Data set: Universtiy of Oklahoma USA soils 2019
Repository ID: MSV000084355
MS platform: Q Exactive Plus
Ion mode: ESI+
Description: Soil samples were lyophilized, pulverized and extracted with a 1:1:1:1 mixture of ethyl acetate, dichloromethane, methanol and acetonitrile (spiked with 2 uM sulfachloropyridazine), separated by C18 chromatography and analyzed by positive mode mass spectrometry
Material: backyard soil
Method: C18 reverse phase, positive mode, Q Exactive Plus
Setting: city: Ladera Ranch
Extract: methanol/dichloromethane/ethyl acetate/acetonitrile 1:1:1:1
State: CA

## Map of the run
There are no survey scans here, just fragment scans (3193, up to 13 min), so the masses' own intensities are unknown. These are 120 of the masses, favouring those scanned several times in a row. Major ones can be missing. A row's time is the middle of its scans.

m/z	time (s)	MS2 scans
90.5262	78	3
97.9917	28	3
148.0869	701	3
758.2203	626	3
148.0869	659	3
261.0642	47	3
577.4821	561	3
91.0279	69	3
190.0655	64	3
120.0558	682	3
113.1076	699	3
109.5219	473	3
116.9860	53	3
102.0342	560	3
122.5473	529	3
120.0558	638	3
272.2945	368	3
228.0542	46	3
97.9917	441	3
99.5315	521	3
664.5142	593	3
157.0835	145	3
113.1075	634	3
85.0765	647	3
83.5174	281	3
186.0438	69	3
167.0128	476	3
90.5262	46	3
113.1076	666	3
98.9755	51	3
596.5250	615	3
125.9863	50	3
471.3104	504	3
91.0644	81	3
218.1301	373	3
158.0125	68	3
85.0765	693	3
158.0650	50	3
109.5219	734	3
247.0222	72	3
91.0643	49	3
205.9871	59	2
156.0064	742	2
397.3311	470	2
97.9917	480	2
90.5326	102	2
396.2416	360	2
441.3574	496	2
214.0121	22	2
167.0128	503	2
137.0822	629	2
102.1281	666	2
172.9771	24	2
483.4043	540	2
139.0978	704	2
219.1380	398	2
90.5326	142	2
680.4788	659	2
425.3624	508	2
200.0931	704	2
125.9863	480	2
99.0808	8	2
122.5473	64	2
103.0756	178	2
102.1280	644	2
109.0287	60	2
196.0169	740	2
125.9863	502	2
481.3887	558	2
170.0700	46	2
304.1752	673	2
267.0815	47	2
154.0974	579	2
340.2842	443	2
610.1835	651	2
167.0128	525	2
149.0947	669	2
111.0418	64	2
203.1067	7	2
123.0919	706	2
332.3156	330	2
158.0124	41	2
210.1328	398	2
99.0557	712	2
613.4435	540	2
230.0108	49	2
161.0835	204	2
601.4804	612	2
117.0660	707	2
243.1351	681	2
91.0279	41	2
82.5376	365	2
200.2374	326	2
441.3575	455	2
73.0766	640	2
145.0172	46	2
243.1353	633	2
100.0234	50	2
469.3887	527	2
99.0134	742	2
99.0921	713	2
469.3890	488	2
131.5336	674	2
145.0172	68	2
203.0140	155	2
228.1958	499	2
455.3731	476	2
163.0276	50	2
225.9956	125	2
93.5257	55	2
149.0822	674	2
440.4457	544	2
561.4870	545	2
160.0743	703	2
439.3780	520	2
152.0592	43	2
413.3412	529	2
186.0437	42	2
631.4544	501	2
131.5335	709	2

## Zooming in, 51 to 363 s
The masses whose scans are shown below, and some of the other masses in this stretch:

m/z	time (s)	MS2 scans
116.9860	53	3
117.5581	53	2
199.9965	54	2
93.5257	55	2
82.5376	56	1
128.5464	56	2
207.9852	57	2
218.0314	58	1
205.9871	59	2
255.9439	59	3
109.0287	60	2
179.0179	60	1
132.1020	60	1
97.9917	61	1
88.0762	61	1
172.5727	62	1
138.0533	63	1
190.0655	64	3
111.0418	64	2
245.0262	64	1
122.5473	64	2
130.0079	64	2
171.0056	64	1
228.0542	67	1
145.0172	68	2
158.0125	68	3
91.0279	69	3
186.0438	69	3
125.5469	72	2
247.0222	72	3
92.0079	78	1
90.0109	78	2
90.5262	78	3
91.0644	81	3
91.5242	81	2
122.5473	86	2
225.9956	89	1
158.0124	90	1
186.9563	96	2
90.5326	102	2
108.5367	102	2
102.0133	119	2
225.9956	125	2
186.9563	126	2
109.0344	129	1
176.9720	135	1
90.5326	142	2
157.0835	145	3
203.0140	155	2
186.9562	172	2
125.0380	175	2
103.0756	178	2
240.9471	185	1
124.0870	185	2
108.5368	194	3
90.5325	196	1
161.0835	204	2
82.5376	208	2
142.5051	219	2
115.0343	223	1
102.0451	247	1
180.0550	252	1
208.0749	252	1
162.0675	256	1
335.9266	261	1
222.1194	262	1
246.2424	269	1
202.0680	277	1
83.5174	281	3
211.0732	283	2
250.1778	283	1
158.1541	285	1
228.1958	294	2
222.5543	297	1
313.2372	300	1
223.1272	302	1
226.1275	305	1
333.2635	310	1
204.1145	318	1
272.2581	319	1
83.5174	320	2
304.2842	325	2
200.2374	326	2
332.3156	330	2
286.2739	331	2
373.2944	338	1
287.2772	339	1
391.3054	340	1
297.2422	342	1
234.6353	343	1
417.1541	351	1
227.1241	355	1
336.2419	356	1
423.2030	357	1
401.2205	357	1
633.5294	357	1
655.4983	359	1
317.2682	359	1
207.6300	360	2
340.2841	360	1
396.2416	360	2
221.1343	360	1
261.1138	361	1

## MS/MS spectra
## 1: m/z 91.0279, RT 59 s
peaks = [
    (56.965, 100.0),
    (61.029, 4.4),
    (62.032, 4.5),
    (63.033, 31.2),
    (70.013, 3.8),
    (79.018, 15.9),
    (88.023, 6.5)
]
Neutral losses: CO to 63.033.

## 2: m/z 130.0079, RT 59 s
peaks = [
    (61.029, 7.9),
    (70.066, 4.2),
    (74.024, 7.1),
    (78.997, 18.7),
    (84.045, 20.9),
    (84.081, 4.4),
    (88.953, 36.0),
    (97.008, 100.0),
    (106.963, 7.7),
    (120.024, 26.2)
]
Unassigned.

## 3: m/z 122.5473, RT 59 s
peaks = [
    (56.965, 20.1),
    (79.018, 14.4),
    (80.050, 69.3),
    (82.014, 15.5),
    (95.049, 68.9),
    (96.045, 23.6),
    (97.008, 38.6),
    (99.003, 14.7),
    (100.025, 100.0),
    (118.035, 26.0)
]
No annotation.

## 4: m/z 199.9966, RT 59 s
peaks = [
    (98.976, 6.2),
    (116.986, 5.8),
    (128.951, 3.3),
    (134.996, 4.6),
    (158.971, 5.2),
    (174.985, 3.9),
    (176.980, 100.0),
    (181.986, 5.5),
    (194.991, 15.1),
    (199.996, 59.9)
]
Likely inorganic or metal-containing ion. (p = 0.80)

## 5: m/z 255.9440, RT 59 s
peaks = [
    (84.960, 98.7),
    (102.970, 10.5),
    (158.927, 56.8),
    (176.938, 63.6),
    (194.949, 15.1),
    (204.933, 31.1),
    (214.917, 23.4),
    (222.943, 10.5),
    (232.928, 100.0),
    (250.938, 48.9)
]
Likely inorganic or metal-containing ion. (p = 0.80)

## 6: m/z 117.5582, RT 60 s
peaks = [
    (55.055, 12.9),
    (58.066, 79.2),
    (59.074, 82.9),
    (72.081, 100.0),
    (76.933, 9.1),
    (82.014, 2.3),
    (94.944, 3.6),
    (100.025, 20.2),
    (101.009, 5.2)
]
No annotation.

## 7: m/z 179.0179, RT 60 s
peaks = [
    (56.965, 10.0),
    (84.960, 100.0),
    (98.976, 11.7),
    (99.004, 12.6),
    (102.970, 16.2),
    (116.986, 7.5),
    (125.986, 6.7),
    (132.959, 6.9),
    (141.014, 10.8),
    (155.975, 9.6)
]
Likely inorganic or metal-containing ion. (p = 0.80)

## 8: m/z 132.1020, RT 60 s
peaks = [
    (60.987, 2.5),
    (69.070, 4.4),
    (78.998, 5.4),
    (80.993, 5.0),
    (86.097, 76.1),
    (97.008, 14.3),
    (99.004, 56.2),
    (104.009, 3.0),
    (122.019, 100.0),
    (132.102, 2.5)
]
Composition C6H14NO2+; not identified further. Much of the strong signal is not assigned to this ion.

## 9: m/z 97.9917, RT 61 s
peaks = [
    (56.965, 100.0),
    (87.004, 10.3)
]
Likely inorganic or metal-containing ion. A better scan would help confirm this. (p = 0.78)

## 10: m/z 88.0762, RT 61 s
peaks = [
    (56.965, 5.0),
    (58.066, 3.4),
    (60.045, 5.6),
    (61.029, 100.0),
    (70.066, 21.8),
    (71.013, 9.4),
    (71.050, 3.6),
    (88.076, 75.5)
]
Ion formula probably C4H10NO+. Much of the strong signal is not assigned to this ion.

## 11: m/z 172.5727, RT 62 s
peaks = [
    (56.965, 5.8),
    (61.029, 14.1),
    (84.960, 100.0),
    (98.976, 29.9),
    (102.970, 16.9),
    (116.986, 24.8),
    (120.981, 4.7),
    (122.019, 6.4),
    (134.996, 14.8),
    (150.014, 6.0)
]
Likely inorganic or metal-containing ion. (p = 0.80)

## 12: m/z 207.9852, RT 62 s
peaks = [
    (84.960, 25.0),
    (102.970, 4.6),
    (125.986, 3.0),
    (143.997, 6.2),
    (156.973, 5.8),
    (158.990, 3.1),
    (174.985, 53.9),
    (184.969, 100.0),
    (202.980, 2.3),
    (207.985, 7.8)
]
Likely inorganic or metal-containing ion. (p = 0.80)

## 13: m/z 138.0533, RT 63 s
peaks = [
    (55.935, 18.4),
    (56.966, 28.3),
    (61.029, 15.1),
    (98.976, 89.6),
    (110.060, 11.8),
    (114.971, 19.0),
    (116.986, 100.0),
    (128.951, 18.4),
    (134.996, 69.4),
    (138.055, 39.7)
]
Small ions: 110.060 C6H8NO+, 61.029 C2H5O2+.

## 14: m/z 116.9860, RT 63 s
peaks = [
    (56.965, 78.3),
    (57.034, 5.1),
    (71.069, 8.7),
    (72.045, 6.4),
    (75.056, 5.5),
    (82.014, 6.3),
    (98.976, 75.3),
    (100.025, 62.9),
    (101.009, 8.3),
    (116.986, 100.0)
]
Neutral losses: H2O to 98.976, C2H4O2 to 56.965.

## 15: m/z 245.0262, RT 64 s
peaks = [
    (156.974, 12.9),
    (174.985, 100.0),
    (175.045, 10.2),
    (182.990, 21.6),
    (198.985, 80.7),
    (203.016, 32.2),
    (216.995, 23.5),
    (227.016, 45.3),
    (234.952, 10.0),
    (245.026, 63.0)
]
Neutral losses: H2O to 227.016, C2H4 to 216.995, C2H2O to 203.016, C2H6O to 198.985. Tentative formulas, best first: C13H9O3S+, score 0.42.

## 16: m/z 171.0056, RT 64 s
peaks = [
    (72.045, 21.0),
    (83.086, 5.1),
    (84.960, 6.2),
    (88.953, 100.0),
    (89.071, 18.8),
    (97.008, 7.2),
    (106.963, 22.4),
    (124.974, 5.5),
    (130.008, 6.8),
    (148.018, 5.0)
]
Unknown.

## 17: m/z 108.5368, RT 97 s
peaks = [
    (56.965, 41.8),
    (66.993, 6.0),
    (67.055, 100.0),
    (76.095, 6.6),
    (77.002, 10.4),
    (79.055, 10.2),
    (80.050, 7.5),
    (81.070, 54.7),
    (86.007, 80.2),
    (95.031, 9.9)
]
No confident match or formula.

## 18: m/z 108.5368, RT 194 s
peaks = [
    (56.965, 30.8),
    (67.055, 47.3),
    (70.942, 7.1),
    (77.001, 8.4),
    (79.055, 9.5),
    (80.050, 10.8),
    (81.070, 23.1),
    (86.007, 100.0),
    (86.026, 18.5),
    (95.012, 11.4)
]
No confident match or formula.

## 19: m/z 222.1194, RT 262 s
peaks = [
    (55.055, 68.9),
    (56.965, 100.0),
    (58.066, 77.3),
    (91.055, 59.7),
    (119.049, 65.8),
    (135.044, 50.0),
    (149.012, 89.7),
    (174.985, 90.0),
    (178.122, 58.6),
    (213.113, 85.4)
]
Not annotated.

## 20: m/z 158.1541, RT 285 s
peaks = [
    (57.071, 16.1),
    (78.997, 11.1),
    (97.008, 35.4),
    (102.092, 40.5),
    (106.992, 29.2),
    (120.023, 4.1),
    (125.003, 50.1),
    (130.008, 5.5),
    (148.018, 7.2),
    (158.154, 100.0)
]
Likely formula C9H19NO ([M+H]+, ion C9H20NO+).

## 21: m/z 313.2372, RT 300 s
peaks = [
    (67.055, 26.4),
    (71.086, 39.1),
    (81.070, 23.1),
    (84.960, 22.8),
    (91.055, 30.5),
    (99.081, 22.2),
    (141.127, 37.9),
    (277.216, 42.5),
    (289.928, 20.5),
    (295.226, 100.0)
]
Ion formula probably C18H33O4+. (p = 0.72).
Ranked candidates for C18H32O4 [M+H]+:
- CCCCCC(=O)CCCC(=O)CCCCCCCC(=O)O (in silico) (9%)
- something else (91%)
Peak assignments:
- 277.216 C18H29O2+ loss of 2 H2O
- 141.127 C9H17O+ loss of C9H16O3
- 99.081 C6H11O+
- 91.055 C7H7+
- 81.070 C6H9+
- 71.086 C5H11+
- 67.055 C5H7+

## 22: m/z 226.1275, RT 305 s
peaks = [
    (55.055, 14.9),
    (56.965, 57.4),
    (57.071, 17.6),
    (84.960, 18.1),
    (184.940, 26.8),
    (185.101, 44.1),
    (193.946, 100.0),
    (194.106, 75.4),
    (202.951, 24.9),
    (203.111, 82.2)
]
Small ions: 57.071 C4H9+, 55.055 C4H7+.

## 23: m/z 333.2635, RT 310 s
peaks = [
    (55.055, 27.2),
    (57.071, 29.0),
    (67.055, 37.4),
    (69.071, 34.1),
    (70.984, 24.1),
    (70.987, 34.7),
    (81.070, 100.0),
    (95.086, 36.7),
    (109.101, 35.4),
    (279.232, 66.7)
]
Ion formula probably C18H37O5+. (p = 0.75).
Ranked candidates for C18H36O5 [M+H]+:
- Isophloionolic acid, O=C(O)CCCCCCCC(O)C(O)CCCCCCCCO (21%)
- 9,10,12-trihydroxyoctadecanoic acid, CCCCCCC(O)CC(O)C(O)CCCCCCCC(=O)O (6%)
- 7,10,12-trihydroxyoctadecanoic acid, CCCCCCC(O)CC(O)CCC(O)CCCCCC(=O)O (3%)
- something else (70%)
Peak assignments:
- 279.232 C18H31O2+ loss of 3 H2O
- 109.101 C8H13+
- 95.086 C7H11+
- 81.070 C6H9+
- 69.071 C5H9+
- 67.055 C5H7+
- 57.071 C4H9+
- 55.055 C4H7+

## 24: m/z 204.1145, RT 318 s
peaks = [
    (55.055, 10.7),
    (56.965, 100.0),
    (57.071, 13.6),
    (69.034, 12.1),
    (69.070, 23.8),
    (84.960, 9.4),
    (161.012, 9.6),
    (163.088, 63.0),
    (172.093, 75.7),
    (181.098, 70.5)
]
Small ions: 69.070 C5H9+, 69.034 C4H5O+, 57.071 C4H9+, 55.055 C4H7+.

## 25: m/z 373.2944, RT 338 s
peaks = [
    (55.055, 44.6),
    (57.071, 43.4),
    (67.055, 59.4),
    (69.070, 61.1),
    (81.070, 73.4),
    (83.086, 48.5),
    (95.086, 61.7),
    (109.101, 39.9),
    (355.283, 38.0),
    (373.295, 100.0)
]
A weak lead: MG 18:1;O, C21H40O5, [M+H]+. (p = 0.55).
Peak assignments:
- 373.295 C21H41O5+ precursor
- 109.101 C8H13+
- 95.086 C7H11+
- 83.086 C6H11+
- 81.070 C6H9+
- 69.070 C5H9+
- 67.055 C5H7+
- 57.071 C4H9+
- 55.055 C4H7+

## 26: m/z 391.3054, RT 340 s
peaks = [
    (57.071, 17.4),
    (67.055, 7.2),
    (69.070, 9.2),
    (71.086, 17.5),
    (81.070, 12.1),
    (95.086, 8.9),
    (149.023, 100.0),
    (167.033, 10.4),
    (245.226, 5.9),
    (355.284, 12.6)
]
Likely formula C21H42O6 ([M+H]+, ion C21H43O6+).

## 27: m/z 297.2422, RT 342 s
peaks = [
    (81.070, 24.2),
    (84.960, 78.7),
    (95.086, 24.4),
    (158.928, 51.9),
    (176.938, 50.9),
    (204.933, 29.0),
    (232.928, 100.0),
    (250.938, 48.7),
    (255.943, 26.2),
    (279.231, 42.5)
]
Ion formula probably C18H33O3+. Much of the strong signal is not assigned to this ion.

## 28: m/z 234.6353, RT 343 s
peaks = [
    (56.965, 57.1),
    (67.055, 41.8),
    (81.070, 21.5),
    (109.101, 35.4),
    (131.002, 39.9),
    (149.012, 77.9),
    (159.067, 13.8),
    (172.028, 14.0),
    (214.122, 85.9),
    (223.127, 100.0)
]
No annotation.

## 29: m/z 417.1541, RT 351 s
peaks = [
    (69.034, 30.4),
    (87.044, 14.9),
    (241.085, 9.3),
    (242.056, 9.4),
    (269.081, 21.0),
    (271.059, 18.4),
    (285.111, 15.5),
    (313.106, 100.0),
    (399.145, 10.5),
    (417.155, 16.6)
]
Likely formula C22H24O8 ([M+H]+, ion C22H25O8+).

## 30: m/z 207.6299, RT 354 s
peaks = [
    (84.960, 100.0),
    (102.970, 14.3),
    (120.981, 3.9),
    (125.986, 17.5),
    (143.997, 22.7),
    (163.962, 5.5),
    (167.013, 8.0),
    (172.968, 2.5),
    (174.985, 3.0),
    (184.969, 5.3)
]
Likely inorganic or metal-containing ion. (p = 0.80)

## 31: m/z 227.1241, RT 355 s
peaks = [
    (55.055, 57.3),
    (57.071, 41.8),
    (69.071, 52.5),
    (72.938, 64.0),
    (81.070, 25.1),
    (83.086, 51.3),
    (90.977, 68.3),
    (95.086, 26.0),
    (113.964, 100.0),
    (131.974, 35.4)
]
Ion formula probably C10H20NaO4+. The call may need more than this one scan. Much of the strong signal is not assigned to this ion.

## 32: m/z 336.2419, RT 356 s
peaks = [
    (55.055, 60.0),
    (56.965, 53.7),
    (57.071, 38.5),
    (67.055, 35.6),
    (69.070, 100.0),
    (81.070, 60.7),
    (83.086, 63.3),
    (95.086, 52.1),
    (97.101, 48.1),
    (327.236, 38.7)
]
Small ions: 97.101 C7H13+, 95.086 C7H11+, 83.086 C6H11+, 81.070 C6H9+, 69.070 C5H9+, 67.055 C5H7+, 57.071 C4H9+, 55.055 C4H7+.

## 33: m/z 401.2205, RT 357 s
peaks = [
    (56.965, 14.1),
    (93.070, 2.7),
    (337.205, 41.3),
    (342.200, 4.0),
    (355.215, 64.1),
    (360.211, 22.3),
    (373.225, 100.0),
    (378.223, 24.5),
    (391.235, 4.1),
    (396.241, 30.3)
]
Neutral losses: CH2O2 to 355.215, CH2O2 + H2O to 337.205.

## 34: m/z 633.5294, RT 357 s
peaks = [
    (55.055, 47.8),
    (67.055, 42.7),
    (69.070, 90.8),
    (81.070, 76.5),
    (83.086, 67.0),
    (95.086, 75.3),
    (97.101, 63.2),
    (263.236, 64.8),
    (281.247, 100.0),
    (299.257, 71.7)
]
Composition C36H73O8+; not identified further. (p = 0.99).
Peak assignments:
- 97.101 C7H13+
- 95.086 C7H11+
- 83.086 C6H11+
- 81.070 C6H9+
- 69.070 C5H9+
- 67.055 C5H7+
- 55.055 C4H7+

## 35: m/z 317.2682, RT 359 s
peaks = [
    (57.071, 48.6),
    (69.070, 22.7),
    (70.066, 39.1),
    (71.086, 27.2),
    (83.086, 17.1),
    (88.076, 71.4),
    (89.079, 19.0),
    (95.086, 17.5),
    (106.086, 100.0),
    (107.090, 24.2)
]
Small ions: 106.086 C4H12NO2+, 95.086 C7H11+, 88.076 C4H10NO+, 83.086 C6H11+, 71.086 C5H11+, 70.066 C4H8N+, 69.070 C5H9+, 57.071 C4H9+. Commonly read as 70.066 (proline immonium), though other structures fit.

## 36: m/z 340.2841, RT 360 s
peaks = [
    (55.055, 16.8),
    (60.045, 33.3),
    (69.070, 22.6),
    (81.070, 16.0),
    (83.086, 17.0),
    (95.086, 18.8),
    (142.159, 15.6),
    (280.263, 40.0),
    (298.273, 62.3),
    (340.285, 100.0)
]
Likely formula C20H37NO3 ([M+H]+, ion C20H38NO3+). (p = 0.79). Class: Fatty Acyls.
Peak assignments:
- 340.285 C20H38NO3+ precursor
- 142.159 C9H20N+ loss of C11H18O3
- 95.086 C7H11+
- 83.086 C6H11+
- 81.070 C6H9+
- 69.070 C5H9+
- 60.045 C2H6NO+
- 55.055 C4H7+

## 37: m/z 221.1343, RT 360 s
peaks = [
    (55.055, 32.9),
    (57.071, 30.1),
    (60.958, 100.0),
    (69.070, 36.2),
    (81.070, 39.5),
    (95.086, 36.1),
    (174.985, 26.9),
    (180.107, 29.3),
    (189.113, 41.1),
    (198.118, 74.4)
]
Small ions: 95.086 C7H11+, 69.070 C5H9+, 57.071 C4H9+.

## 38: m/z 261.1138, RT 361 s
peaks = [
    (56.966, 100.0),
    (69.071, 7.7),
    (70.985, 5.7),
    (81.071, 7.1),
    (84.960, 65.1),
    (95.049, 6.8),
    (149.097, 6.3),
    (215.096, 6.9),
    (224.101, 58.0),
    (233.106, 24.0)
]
Small ions: 149.097 C10H13O+, 95.049 C6H7O+, 69.071 C5H9+.

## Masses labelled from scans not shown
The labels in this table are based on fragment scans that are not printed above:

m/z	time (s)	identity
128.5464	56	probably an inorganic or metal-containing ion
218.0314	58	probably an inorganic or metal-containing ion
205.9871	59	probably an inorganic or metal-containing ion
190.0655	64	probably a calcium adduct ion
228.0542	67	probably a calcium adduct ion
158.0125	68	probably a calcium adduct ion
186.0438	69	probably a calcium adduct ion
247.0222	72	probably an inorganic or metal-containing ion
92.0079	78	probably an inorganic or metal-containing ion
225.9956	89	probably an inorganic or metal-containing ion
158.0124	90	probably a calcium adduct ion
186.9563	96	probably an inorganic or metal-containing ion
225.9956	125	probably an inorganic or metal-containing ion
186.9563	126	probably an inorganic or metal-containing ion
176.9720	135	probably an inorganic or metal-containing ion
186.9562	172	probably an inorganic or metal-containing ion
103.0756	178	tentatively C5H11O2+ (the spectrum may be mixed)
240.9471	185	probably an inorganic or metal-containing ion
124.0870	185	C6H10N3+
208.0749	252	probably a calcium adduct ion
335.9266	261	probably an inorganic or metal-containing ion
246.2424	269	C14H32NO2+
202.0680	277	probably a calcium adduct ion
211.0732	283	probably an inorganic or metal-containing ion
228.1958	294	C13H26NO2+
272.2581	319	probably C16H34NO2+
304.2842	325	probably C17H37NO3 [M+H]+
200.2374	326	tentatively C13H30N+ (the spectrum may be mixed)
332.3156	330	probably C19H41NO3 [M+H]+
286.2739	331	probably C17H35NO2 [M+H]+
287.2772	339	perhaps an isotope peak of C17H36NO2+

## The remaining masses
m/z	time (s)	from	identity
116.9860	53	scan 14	unassigned
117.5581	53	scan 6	unassigned
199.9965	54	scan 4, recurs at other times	probably an inorganic or metal-containing ion (perhaps background, or a peak's tail)
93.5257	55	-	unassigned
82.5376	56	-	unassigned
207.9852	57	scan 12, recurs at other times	probably an inorganic or metal-containing ion (perhaps background, or a peak's tail)
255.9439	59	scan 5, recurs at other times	probably an inorganic or metal-containing ion (perhaps background, or a peak's tail)
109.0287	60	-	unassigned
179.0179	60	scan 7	probably an inorganic or metal-containing ion
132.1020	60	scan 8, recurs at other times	probably C6H14NO2+ (the spectrum may be mixed) (perhaps background, or a peak's tail)
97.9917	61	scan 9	probably an inorganic or metal-containing ion
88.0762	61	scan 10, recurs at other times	tentatively C4H10NO+ (the spectrum may be mixed) (perhaps background, or a peak's tail)
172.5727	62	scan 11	probably an inorganic or metal-containing ion
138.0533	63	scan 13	unassigned
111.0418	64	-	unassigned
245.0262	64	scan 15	unassigned
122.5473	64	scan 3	unassigned
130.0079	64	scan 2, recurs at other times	unassigned (perhaps background, or a peak's tail)
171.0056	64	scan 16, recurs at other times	unassigned (perhaps background, or a peak's tail)
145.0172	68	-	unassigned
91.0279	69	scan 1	unassigned
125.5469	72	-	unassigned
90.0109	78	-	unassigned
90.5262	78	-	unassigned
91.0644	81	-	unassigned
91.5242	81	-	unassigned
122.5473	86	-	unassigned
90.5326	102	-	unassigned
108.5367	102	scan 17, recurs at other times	unassigned (perhaps background, or a peak's tail)
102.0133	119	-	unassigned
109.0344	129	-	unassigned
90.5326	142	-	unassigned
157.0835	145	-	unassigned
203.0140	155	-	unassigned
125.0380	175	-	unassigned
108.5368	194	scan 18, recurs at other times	unassigned (perhaps background, or a peak's tail)
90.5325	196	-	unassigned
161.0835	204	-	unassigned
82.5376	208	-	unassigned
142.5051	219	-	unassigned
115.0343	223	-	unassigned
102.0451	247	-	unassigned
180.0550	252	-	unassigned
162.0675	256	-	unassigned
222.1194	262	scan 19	unassigned
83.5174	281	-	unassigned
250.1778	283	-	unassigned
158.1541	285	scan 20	probably C9H19NO [M+H]+
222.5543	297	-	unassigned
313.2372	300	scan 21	tentatively C18H33O4+
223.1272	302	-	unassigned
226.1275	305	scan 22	unassigned
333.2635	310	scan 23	tentatively C18H37O5+
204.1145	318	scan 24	unassigned
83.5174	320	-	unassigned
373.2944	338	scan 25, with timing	tentatively MG 18:1;O, C21H40O5 [M+H]+, though it may just be [M+H-H2O]+ of the molecule that gives 391.3054 (C21H42O6)
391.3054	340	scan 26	probably C21H42O6 [M+H]+
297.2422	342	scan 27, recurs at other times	tentatively C18H33O3+ (the spectrum may be mixed) (perhaps background, or a peak's tail)
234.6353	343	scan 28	unassigned
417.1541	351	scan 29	probably C22H24O8 [M+H]+
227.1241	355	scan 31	tentatively C10H20NaO4+ (the spectrum may be mixed)
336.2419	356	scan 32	unassigned
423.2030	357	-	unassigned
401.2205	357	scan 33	unassigned
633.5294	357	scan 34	C36H73O8+
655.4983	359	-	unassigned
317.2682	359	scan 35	unassigned
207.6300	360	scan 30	probably an inorganic or metal-containing ion
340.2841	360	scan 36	probably C20H37NO3 [M+H]+
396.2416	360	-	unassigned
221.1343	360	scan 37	unassigned
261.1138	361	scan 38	unassigned